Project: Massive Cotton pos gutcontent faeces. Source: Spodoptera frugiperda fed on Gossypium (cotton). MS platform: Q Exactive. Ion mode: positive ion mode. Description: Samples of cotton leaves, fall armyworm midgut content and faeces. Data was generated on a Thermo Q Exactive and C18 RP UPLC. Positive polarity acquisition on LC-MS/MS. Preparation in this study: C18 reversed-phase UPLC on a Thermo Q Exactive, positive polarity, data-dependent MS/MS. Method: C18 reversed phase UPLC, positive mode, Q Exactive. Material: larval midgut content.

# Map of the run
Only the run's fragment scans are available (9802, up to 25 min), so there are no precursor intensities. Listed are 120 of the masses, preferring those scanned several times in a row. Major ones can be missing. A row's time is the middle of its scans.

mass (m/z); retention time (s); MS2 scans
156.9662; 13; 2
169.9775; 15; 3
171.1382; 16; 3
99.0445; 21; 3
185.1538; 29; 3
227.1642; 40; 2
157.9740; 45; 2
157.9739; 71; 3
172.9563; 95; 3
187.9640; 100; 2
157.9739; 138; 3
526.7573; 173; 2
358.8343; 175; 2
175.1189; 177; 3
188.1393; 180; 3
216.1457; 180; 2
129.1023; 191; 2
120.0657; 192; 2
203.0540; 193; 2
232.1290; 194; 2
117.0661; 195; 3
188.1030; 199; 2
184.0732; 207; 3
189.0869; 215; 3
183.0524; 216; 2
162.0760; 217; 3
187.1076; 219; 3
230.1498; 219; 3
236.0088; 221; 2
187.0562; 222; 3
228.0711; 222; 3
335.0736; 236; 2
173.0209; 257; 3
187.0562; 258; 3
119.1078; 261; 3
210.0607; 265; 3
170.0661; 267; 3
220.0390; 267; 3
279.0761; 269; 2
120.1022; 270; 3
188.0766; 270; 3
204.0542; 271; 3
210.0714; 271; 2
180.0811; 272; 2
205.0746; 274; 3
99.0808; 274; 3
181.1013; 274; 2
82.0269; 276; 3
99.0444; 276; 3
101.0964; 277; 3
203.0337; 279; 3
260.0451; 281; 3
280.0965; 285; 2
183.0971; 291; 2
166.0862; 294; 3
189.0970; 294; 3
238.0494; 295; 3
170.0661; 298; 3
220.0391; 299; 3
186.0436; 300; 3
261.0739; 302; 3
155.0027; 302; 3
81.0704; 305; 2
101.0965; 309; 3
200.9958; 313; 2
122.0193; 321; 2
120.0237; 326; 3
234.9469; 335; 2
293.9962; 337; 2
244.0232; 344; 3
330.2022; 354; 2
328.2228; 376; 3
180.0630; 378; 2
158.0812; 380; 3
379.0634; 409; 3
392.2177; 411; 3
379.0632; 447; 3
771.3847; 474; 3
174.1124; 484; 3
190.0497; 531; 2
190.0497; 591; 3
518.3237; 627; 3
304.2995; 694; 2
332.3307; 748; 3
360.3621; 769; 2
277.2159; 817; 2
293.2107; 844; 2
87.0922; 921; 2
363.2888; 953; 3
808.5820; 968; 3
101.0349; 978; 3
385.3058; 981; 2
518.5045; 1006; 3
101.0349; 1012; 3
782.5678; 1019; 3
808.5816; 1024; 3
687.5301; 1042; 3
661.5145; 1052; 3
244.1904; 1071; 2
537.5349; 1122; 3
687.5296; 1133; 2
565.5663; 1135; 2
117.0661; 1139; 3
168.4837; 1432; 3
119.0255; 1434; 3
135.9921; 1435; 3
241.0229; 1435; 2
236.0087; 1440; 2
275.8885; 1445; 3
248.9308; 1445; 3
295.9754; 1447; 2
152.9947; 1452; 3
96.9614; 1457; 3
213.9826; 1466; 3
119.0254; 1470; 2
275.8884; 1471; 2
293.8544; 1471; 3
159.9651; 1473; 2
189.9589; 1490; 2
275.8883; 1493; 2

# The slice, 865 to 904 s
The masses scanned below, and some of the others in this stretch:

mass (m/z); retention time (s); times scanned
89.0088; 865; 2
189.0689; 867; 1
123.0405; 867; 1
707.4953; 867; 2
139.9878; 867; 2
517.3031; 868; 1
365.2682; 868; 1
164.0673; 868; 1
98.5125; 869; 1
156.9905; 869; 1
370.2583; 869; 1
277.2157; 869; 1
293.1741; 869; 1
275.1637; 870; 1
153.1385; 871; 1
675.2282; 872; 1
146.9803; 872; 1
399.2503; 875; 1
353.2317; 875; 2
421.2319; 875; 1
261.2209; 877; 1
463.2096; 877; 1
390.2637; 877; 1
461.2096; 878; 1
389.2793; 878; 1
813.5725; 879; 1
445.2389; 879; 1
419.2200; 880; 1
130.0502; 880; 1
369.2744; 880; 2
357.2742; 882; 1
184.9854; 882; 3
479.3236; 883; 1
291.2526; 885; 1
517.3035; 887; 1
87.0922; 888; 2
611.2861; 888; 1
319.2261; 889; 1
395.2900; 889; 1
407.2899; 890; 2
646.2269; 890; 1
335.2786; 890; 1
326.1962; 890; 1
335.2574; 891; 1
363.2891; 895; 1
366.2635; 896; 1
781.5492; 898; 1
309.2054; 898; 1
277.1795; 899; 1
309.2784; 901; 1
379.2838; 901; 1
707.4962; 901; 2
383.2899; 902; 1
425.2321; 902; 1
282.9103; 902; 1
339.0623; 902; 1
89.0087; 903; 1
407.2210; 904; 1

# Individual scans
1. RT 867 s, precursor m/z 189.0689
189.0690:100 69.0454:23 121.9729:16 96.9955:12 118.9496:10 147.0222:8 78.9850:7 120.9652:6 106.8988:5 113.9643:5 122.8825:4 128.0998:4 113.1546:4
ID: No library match. No formula scored well. Neutral losses: C3H6 to 147.0222. By mass alone: 69.0454 C3H5N2+.

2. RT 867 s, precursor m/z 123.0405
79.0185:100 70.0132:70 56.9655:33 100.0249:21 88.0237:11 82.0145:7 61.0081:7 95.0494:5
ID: Reads as magnesium adduct ion (MgC4H7N2O+).

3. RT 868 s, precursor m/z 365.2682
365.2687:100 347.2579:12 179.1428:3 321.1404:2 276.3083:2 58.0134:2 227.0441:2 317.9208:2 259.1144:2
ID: Tentative composition C22H37O4+.

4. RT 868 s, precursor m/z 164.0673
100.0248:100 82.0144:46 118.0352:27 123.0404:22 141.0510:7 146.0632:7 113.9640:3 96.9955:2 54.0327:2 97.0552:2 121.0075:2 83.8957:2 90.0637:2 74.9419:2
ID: Reads as magnesium adduct ion (MgC6H10N3O+).

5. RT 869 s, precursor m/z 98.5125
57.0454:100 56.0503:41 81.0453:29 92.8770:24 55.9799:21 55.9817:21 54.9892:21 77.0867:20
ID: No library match. No formula scored well.

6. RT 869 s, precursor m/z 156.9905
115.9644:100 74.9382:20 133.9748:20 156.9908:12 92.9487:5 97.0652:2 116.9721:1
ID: Reads as inorganic or metal-containing ion.

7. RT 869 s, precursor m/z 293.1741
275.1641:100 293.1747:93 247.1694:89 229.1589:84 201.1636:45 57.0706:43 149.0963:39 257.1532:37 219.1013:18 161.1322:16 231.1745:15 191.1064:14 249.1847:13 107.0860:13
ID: Likely formula C17H24O4 ([M+H]+, ion C17H25O4+).
Peaks: 57.0706 C4H9+; 107.0860 C8H11+; 149.0963 C10H13O+; 161.1322 C12H17+; 191.1064 C12H15O2+; 201.1636 C15H21+; 219.1013 C13H15O3+; 229.1589 C16H21O+; 231.1745 C16H23O+; 247.1694 C16H23O2+; 249.1847 C16H25O2+; 275.1641 C17H23O3+; 293.1747 C17H25O4+ precursor

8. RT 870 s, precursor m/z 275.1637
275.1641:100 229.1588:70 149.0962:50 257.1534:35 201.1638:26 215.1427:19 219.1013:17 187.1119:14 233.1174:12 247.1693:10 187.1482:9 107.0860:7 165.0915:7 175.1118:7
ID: Elutes with scan 7, and the two masses fit one molecule, C17H24O4, as [M+H]+ there and [M+H-H2O]+ here. That would make the ion C17H23O3+.
Peaks: 107.0860 C8H11+; 149.0962 C10H13O+; 165.0915 C10H13O2+; 175.1118 C12H15O+; 187.1119 C13H15O+; 187.1482 C14H19+; 201.1638 C15H21+; 215.1427 C15H19O+; 219.1013 C13H15O3+; 229.1588 C16H21O+; 247.1693 C16H23O2+; 257.1534 C17H21O2+; 275.1641 C17H23O3+ precursor

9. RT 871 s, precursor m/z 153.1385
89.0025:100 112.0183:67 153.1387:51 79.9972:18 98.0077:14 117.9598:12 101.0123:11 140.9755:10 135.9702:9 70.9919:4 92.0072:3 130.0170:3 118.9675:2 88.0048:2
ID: Composition C9H17N2+; not identified further. This ion alone may not settle the call. Some main peaks are unassigned, so the spectrum may be mixed.

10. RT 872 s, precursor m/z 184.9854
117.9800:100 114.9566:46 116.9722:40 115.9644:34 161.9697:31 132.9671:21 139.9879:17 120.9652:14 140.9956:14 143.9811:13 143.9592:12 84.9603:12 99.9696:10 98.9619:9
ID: Reads as inorganic or metal-containing ion.

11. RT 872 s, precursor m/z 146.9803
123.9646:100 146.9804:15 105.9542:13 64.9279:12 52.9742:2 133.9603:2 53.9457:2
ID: Reads as magnesium adduct ion (MgC2H4N2O2Cl+).

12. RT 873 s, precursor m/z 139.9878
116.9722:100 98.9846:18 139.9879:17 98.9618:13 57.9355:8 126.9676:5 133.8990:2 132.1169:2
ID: Reads as inorganic or metal-containing ion.

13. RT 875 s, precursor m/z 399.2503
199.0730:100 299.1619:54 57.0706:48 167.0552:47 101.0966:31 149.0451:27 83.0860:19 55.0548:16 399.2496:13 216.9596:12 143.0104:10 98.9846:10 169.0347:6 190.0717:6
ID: C18H39O7P, seen as [M+H]+; assigned to Tri(butoxyethyl)phosphate, CCCCOCCOP(=O)(OCCOCCCC)OCCOCCCC.
Candidates for C18H39O7P [M+H]+, with the chance of each: Tri(butoxyethyl)phosphate, CCCCOCCOP(=O)(OCCOCCCC)OCCOCCCC: 0.93; none of these: 0.07
Peaks: 55.0548 C4H7+; 57.0706 C4H9+ from *CCCC; 83.0860 C6H11+; 98.9846 H4O4P+; 101.0966 C6H13O+ from *CCOCCCC; 143.0104 C2H8O5P+; 199.0730 C6H16O5P+; 299.1619 C12H28O6P+ from *OP(=O)(OCCOCCCC)OCCOCCCC; 399.2496 C18H40O7P+ precursor

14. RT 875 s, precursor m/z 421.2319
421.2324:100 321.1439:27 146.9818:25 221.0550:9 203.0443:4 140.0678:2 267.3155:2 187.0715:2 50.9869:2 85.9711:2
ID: Comes out with scan 13, and the two masses fit one molecule, C18H39O7P, as [M+H]+ there and [M+Na]+ here. That would make the ion C18H39NaO7P+.
Candidates for C18H39O7P [M+Na]+, with the chance of each: Tri(butoxyethyl)phosphate, CCCCOCCOP(=O)(OCCOCCCC)OCCOCCCC: 0.17; none of these: 0.83
Peaks: 146.9818 C2H5NaO4P+; 203.0443 C6H13NaO4P+; 221.0550 C6H15NaO5P+; 321.1439 C12H27NaO6P+; 421.2324 C18H39NaO7P+ precursor

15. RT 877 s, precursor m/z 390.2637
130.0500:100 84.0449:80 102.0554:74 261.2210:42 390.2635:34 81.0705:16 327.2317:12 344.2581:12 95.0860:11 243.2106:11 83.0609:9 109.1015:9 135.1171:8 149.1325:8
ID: Composition C23H36NO4+; not identified further. Likely class: Carboxylic acids and derivatives.
Peaks: 81.0705 C6H9+; 84.0449 C4H6NO+; 95.0860 C7H11+; 102.0554 C4H8NO2+; 109.1015 C8H13+; 130.0500 C5H8NO3+; 135.1171 C10H15+; 149.1325 C11H17+; 243.2106 C18H27+; 261.2210 C18H29O+; 390.2635 C23H36NO4+ precursor

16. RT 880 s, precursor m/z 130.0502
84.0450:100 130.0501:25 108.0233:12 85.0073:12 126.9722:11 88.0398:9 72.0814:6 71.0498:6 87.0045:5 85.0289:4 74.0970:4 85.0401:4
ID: Composition C5H8NO3+; not identified further. Likely class: Carboxylic acids and derivatives. Possibly formed in the source.
Peaks: 71.0498 C4H7O+; 84.0450 C4H6NO+; 85.0289 C4H5O2+; 88.0398 C3H6NO2+; 130.0501 C5H8NO3+ precursor

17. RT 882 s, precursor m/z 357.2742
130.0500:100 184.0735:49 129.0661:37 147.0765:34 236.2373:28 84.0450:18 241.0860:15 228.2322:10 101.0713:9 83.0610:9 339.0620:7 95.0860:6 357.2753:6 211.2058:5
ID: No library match. No formula scored well. By mass alone: 147.0765 C5H11N2O3+, 130.0500 C5H8NO3+, 129.0661 C5H9N2O2+, 101.0713 C4H9N2O+, 95.0860 C7H11+, 84.0450 C4H6NO+, 83.0610 C4H7N2+. Commonly read as 84.0450 (glutamate or glutamine fragment), though other structures fit.

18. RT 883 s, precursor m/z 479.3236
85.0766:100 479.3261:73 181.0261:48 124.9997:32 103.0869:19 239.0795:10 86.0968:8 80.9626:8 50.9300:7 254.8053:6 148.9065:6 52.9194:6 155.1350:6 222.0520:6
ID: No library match. No formula scored well. By mass alone: 103.0869 C4H11N2O+, 86.0968 C5H12N+, 85.0766 C4H9N2+.

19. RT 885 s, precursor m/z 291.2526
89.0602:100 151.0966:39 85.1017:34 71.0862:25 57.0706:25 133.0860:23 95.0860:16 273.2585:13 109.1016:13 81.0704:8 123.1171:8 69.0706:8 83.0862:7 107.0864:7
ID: Likely formula C16H34O4 ([M+H]+, ion C16H35O4+). Likely class: Organooxygen compounds.
Candidates for C16H34O4 [M+H]+, with the chance of each: 2-[2-(2-decoxyethoxy)ethoxy]ethanol, CCCCCCCCCCOCCOCCOCCO: 0.61; none of these: 0.39
Peaks: 57.0706 C4H9+; 69.0706 C5H9+; 71.0862 C5H11+; 81.0704 C6H9+; 83.0862 C6H11+; 85.1017 C6H13+; 95.0860 C7H11+; 107.0864 C8H11+; 109.1016 C8H13+; 123.1171 C9H15+; 151.0966 C6H15O4+

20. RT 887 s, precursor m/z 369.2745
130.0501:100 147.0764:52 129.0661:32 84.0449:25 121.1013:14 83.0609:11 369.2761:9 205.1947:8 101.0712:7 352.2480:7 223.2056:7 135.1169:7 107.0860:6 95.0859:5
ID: Likely formula C20H36N2O4 ([M+H]+, ion C20H37N2O4+). Likely class: Carboxylic acids and derivatives.
Peaks: 83.0609 C4H7N2+; 84.0449 C4H6NO+; 95.0859 C7H11+; 101.0712 C4H9N2O+; 107.0860 C8H11+; 121.1013 C9H13+; 129.0661 C5H9N2O2+; 130.0501 C5H8NO3+; 135.1169 C10H15+; 147.0764 C5H11N2O3+; 205.1947 C15H25+; 223.2056 C15H27O+; 369.2761 C20H37N2O4+ precursor

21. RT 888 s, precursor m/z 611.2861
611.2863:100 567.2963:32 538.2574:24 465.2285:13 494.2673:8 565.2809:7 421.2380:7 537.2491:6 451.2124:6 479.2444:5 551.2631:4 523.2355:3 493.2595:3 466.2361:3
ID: Likely formula C35H38N4O6 ([M+H]+, ion C35H39N4O6+). Likely class: Tetrapyrroles and derivatives.
Candidates for C35H38N4O6 [M+H]+, with the chance of each: CCC1=C(C)C2=NC1=CC1=NC(=C(CC(=O)OC)C3=NC(=CC4=NC(=C2)C(CC)=C4C)C(C)C3CCC(=O)O)C(C(=O)O)=C1C (in silico): 0.06; CCC1c2cc3[nH]c4c(c3C)C(=O)C(C(=O)O)c4c3nc(cc4[nH]c(cc(n2)C1C)c(C(C)=O)c4C)C(C)C3CCC(=O)OC: 0.06; none of these: 0.88
Peaks: 421.2380 C27H33O4+; 451.2124 C27H31O6+; 523.2355 C31H31N4O4+; 538.2574 C32H34N4O4+•; 565.2809 C34H37N4O4+; 611.2863 C35H39N4O6+ precursor

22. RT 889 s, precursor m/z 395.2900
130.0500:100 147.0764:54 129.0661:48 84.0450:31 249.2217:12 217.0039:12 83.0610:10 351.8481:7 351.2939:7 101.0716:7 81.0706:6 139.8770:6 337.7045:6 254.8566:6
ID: Likely formula C22H38N2O4 ([M+H]+, ion C22H39N2O4+).
Peaks: 81.0706 C6H9+; 83.0610 C4H7N2+; 84.0450 C4H6NO+; 101.0716 C4H9N2O+; 129.0661 C5H9N2O2+; 130.0500 C5H8NO3+; 147.0764 C5H11N2O3+; 249.2217 C17H29O+

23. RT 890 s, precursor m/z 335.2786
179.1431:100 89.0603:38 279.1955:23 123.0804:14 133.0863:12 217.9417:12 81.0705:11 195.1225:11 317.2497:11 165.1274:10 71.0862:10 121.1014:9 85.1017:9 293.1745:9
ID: Likely formula C18H38O5 ([M+H]+, ion C18H39O5+). Likely class: Organooxygen compounds.
Candidates for C18H38O5 [M+H]+, with the chance of each: 2-[2-[2-(2-decoxyethoxy)ethoxy]ethoxy]ethanol, CCCCCCCCCCOCCOCCOCCOCCO: 0.48; none of these: 0.52
Peaks: 71.0862 C5H11+; 81.0705 C6H9+; 85.1017 C6H13+; 121.1014 C9H13+; 123.0804 C8H11O+; 165.1274 C11H17O+; 179.1431 C12H19O+; 195.1225 C8H19O5+

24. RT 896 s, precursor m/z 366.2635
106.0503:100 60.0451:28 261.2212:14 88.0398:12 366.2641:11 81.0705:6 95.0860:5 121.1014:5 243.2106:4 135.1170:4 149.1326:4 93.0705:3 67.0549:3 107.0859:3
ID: Likely formula C21H35NO4 ([M+H]+, ion C21H36NO4+). Likely class: Carboxylic acids and derivatives.
Peaks: 60.0451 C2H6NO+; 81.0705 C6H9+; 88.0398 C3H6NO2+; 95.0860 C7H11+; 106.0503 C3H8NO3+; 121.1014 C9H13+; 135.1170 C10H15+; 243.2106 C18H27+; 261.2212 C18H29O+; 366.2641 C21H36NO4+ precursor

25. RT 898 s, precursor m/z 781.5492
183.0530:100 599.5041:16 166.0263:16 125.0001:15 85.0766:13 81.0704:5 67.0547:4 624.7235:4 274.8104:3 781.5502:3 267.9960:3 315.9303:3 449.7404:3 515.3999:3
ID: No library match. No formula scored well. By mass alone: 85.0766 C4H9N2+, 81.0704 C6H9+.

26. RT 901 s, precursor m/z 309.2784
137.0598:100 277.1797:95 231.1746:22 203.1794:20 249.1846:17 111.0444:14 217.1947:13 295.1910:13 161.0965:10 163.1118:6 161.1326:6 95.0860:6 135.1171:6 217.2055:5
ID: Tentative composition C20H37O2+. Some main peaks are unassigned, so the spectrum may be mixed.

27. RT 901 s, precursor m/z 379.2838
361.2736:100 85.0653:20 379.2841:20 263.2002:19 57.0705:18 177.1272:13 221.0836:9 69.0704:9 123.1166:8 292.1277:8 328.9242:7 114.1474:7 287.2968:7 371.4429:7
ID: Composition C23H39O4+; not identified further.
Peaks: 57.0705 C4H9+; 69.0704 C5H9+; 85.0653 C5H9O+; 123.1166 C9H15+; 177.1272 C12H17O+; 361.2736 C23H37O3+; 379.2841 C23H39O4+ precursor

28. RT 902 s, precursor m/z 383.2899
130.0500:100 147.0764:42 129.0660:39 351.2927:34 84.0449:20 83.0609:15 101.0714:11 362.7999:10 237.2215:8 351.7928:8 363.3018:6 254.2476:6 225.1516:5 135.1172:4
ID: Lipid FA 16:1 amide of glutamine (C21H38N2O4, [M+H]+); chains and positions are not fixed.
Peaks: 83.0609 C4H7N2+; 84.0449 C4H6NO+; 101.0714 C4H9N2O+; 129.0660 C5H9N2O2+; 130.0500 C5H8NO3+; 135.1172 C10H15+; 147.0764 C5H11N2O3+; 237.2215 C16H29O+; 254.2476 C16H32NO+

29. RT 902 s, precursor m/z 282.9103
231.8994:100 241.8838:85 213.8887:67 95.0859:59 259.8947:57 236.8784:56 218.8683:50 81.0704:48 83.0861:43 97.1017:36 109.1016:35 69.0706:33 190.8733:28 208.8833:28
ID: Reads as inorganic or metal-containing ion.

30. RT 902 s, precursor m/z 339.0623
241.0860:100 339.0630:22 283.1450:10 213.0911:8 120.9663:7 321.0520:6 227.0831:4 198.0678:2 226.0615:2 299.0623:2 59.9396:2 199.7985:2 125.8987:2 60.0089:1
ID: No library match. Ranked ion formulas (unconfirmed): C15H16O7P+, score 0.65. The first would be C15H15O7P as [M+H]+. Assuming C15H16O7P+: fragment formulas: 241.0860 C15H13O3+, 213.0911 C14H13O2+. Neutral losses: H3PO4 to 241.0860.

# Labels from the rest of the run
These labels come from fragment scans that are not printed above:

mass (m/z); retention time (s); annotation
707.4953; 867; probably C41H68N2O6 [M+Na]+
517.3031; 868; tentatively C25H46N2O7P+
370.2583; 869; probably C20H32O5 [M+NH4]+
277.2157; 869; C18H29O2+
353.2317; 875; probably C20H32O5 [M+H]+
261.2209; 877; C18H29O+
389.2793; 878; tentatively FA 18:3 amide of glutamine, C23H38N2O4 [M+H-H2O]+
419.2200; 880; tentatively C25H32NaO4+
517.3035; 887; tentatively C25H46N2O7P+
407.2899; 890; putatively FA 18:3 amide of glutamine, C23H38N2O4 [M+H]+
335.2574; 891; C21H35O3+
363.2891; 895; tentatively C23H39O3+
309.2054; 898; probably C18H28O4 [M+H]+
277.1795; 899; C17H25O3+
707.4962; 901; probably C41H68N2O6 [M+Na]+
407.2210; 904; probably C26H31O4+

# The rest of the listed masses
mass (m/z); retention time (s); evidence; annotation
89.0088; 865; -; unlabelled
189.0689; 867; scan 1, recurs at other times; unlabelled (perhaps background, or a peak's tail)
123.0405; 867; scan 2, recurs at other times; probably a magnesium adduct ion (perhaps background, or a peak's tail)
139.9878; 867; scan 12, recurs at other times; probably an inorganic or metal-containing ion (perhaps background, or a peak's tail)
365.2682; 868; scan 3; tentatively C22H37O4+
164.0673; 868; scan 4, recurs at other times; probably a magnesium adduct ion (perhaps background, or a peak's tail)
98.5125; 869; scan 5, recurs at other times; unlabelled (perhaps background, or a peak's tail)
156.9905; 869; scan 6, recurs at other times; probably an inorganic or metal-containing ion (perhaps background, or a peak's tail)
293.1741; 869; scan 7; probably C17H24O4 [M+H]+
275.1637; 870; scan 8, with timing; probably [M+H-H2O]+ of the molecule that gives 293.1741 (C17H24O4)
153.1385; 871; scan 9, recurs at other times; probably C9H17N2+ (the spectrum may be mixed) (perhaps background, or a peak's tail)
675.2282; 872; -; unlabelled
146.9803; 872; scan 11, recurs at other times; probably a magnesium adduct ion (perhaps background, or a peak's tail)
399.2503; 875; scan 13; Tri(butoxyethyl)phosphate, C18H39O7P [M+H]+, usually a lab contaminant
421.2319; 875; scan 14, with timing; probably [M+Na]+ of the molecule that gives 399.2503 (Tri(butoxyethyl)phosphate), usually a lab contaminant
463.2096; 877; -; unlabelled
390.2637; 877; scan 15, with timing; probably [M+H-NH3]+ of the molecule that gives 389.2793 (tentatively FA 18:3 amide of glutamine)
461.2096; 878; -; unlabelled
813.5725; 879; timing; probably [2M+H]+ of the molecule that gives 389.2793 (tentatively FA 18:3 amide of glutamine)
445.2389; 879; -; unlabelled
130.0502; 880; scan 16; C5H8NO3+
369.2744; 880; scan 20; probably C20H36N2O4 [M+H]+
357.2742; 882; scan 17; unlabelled
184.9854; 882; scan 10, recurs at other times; probably an inorganic or metal-containing ion (perhaps background, or a peak's tail)
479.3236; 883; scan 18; unlabelled
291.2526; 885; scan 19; probably C16H34O4 [M+H]+
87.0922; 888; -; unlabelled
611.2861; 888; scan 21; probably C35H38N4O6 [M+H]+
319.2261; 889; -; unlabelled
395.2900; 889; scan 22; probably C22H38N2O4 [M+H]+
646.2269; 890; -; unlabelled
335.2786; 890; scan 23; probably C18H38O5 [M+H]+
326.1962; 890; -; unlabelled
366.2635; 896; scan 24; probably C21H35NO4 [M+H]+
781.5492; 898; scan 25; unlabelled
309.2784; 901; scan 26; tentatively C20H37O2+ (the spectrum may be mixed)
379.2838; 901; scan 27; C23H39O4+
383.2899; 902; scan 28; FA 16:1 amide of glutamine, C21H38N2O4 [M+H]+
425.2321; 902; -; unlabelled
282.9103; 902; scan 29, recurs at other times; probably an inorganic or metal-containing ion (perhaps background, or a peak's tail)
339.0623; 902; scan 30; unlabelled
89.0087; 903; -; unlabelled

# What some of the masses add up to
- At 869 s, 2 masses probably come from one molecule, C17H24O4: 293.1741 [M+H]+ and 275.1637 [M+H-H2O]+.
- At 875 s, 2 masses probably come from one molecule, Tri(butoxyethyl)phosphate (C18H39O7P), usually a lab contaminant: 399.2503 [M+H]+ and 421.2319 [M+Na]+.
- At 878 s, 3 masses probably come from one molecule, tentatively FA 18:3 amide of glutamine (C23H38N2O4): 389.2793 [M+H-H2O]+, 813.5725 [2M+H]+ and 390.2637 [M+H-NH3]+.